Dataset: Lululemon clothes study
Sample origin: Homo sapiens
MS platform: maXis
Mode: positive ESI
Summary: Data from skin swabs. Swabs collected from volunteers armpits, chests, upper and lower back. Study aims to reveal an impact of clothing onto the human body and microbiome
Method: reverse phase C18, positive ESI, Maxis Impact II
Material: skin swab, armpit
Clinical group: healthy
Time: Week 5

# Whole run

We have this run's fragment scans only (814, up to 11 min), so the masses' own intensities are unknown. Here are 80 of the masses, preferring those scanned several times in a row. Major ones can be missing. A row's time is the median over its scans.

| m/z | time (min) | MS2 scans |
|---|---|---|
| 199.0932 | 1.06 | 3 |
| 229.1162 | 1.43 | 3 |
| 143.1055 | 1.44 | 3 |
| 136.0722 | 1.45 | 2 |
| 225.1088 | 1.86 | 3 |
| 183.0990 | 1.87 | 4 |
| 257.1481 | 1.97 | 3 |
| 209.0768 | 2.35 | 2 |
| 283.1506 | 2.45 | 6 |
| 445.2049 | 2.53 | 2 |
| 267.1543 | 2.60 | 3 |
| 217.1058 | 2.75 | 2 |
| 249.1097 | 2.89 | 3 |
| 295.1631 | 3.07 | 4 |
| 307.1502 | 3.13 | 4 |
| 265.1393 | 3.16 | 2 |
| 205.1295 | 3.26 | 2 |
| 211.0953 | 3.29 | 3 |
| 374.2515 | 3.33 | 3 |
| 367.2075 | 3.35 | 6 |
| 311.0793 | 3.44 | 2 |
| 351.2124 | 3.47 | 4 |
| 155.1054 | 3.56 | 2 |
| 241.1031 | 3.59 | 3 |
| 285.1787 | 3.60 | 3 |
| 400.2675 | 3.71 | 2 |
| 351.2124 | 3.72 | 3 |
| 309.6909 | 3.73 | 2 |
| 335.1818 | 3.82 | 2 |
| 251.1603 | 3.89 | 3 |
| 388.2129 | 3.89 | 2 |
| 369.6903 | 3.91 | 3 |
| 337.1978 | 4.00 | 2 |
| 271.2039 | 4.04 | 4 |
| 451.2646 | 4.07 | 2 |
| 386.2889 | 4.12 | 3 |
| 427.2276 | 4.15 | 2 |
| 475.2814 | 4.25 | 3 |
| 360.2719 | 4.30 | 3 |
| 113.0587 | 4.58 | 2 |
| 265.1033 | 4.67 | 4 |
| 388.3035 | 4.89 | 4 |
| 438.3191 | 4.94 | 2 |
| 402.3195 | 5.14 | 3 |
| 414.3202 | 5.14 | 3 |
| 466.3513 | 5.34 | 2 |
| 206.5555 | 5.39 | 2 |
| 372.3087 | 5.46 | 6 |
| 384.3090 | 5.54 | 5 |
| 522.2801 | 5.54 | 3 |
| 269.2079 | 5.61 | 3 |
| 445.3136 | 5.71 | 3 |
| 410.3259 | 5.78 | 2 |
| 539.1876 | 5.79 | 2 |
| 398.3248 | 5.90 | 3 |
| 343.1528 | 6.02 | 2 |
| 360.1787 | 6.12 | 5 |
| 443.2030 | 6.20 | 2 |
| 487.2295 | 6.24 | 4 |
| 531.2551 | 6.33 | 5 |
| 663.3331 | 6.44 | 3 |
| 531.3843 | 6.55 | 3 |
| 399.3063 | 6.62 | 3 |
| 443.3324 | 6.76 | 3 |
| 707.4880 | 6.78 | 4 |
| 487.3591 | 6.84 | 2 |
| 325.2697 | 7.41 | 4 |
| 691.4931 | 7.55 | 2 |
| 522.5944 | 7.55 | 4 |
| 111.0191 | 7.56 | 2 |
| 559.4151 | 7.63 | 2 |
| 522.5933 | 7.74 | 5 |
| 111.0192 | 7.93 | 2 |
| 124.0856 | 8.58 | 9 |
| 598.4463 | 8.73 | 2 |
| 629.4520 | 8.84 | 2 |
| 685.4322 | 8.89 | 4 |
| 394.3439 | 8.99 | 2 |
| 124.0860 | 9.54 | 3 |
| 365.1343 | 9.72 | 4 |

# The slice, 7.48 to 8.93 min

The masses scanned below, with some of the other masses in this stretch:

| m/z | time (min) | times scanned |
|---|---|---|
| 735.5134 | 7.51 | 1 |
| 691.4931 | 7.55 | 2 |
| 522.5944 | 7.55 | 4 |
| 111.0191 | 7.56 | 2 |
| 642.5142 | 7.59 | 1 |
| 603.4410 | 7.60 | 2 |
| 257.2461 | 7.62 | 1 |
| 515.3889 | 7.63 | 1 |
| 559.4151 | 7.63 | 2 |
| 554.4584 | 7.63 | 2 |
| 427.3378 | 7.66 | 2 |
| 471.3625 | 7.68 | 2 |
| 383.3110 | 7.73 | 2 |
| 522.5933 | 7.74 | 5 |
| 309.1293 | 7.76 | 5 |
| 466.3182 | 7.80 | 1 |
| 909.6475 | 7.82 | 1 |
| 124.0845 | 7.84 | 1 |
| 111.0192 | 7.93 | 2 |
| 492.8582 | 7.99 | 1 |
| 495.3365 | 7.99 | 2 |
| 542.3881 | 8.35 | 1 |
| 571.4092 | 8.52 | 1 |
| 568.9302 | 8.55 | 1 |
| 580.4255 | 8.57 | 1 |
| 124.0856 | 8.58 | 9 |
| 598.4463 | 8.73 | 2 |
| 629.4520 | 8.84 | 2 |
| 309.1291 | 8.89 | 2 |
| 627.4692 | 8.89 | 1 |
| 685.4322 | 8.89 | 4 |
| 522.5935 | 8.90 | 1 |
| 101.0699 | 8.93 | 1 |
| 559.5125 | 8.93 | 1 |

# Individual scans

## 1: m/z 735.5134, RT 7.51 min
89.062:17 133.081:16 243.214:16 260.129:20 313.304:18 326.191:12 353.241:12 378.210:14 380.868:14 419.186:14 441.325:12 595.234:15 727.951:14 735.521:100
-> Best ion formula, uncertain: C37H76NaO12+. Another ion of the same compound would help confirm this.

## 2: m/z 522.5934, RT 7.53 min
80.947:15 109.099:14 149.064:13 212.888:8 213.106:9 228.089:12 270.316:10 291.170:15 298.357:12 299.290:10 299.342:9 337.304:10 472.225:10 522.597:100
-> Best ion formula, uncertain: C36H76N+. A better scan would help confirm this.

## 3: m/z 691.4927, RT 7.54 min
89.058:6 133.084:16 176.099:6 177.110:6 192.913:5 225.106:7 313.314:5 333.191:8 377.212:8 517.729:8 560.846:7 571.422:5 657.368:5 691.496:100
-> Best ion formula, uncertain: C35H72NaO11+. Another ion of the same compound would help confirm this.

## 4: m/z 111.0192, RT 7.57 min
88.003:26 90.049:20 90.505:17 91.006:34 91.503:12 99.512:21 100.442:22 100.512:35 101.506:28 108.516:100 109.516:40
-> Composition C2H8O3P+; not identified further. A better scan would help confirm this. Much of the strong signal is not assigned to this ion.

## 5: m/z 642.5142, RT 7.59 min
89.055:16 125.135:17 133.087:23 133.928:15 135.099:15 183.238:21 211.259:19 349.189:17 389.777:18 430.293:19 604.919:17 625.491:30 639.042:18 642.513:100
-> Best ion formula, uncertain: C33H72NO10+. A better scan would help confirm this. Much of the strong signal is not assigned to this ion.

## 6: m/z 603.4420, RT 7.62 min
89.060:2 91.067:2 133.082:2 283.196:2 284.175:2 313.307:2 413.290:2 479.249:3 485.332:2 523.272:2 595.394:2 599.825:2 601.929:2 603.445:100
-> Composition C31H64NaO9+; not identified further. Another ion of the same compound would help confirm this.

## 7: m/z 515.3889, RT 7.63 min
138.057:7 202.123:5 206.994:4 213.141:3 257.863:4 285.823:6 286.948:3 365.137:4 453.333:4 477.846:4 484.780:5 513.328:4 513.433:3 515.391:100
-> Composition C27H56NaO7+; not identified further. Another ion of the same compound would help confirm this.

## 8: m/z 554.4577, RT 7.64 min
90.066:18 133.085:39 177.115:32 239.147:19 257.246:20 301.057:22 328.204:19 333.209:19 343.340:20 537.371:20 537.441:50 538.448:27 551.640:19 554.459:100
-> Composition C29H64NO8+; not identified further. A better scan would help confirm this.

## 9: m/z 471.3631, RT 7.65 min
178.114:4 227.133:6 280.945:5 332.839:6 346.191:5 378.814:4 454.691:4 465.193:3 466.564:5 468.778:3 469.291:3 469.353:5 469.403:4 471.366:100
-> Best ion formula, uncertain: C25H52NaO6+. Another ion of the same compound would help confirm this.

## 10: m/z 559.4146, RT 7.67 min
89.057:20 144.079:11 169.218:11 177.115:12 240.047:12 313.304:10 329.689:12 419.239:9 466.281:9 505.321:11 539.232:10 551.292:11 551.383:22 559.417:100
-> Composition C29H60NaO8+; not identified further. Another ion of the same compound would help confirm this.

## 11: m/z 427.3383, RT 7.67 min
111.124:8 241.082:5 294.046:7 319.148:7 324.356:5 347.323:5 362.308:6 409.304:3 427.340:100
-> Best ion formula, uncertain: C23H48NaO5+. Another ion of the same compound would help confirm this.

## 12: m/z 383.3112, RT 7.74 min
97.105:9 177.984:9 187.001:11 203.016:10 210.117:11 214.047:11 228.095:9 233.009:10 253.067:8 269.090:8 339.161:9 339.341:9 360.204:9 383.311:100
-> Best ion formula, uncertain: C21H44NaO4+. Another ion of the same compound would help confirm this.

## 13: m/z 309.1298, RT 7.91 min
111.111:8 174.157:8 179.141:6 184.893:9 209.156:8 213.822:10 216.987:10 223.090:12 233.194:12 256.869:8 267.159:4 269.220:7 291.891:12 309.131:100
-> Best ion formula, uncertain: C14H22NaO6+. Another ion of the same compound would help confirm this.

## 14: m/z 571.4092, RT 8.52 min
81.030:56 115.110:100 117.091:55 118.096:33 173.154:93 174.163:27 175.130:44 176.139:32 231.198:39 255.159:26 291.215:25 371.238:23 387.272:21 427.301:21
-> By mass alone: 118.096 C4H12N3O+. No formula scored well. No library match.

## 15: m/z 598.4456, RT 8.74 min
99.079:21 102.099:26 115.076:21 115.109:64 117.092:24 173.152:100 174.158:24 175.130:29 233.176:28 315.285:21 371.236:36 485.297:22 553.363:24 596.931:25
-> Best ion formula, uncertain: C30H64NO10+. A better scan would help confirm this. Much of the strong signal is not assigned to this ion.

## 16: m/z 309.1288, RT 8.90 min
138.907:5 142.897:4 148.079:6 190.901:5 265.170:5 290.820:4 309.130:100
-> Best ion formula, uncertain: C14H22NaO6+. Another ion of the same compound would help confirm this.

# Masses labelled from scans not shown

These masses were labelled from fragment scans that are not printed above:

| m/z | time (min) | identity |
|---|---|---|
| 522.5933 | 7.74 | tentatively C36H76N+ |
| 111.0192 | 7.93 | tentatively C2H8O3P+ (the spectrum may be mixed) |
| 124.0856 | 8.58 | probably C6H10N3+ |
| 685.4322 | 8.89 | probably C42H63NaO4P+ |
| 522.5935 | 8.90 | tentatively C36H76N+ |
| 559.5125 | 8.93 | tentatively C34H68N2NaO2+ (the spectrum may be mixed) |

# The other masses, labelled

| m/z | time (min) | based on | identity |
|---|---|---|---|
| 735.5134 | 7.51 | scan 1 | tentatively C37H76NaO12+ |
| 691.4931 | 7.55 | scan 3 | tentatively C35H72NaO11+ |
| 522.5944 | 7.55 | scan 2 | tentatively C36H76N+ |
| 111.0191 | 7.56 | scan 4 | probably C2H8O3P+ (the spectrum may be mixed) |
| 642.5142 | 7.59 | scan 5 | tentatively C33H72NO10+ (the spectrum may be mixed) |
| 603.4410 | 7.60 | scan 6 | probably C31H64NaO9+, in a PEG-type series, so probably a contaminant |
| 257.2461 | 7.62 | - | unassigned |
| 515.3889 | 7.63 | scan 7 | probably C27H56NaO7+, in a PEG-type series, so probably a contaminant |
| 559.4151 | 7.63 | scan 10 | probably C29H60NaO8+, in a PEG-type series, so probably a contaminant |
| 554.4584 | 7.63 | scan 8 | probably C29H64NO8+ |
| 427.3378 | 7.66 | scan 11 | tentatively C23H48NaO5+, in a PEG-type series, so probably a contaminant |
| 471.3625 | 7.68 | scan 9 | tentatively C25H52NaO6+, in a PEG-type series, so probably a contaminant |
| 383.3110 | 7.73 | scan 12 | tentatively C21H44NaO4+, in a PEG-type series, so probably a contaminant |
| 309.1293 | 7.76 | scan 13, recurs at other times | tentatively C14H22NaO6+ (perhaps background, or a peak's tail) |
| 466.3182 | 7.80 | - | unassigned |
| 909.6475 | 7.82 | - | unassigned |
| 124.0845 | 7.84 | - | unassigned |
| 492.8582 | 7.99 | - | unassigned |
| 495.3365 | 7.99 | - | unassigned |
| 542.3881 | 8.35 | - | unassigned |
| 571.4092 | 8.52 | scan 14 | unassigned |
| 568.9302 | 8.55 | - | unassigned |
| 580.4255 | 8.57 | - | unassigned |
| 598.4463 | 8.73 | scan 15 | tentatively C30H64NO10+ (the spectrum may be mixed) |
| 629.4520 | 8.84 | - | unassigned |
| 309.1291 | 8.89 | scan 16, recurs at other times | tentatively C14H22NaO6+ (perhaps background, or a peak's tail) |
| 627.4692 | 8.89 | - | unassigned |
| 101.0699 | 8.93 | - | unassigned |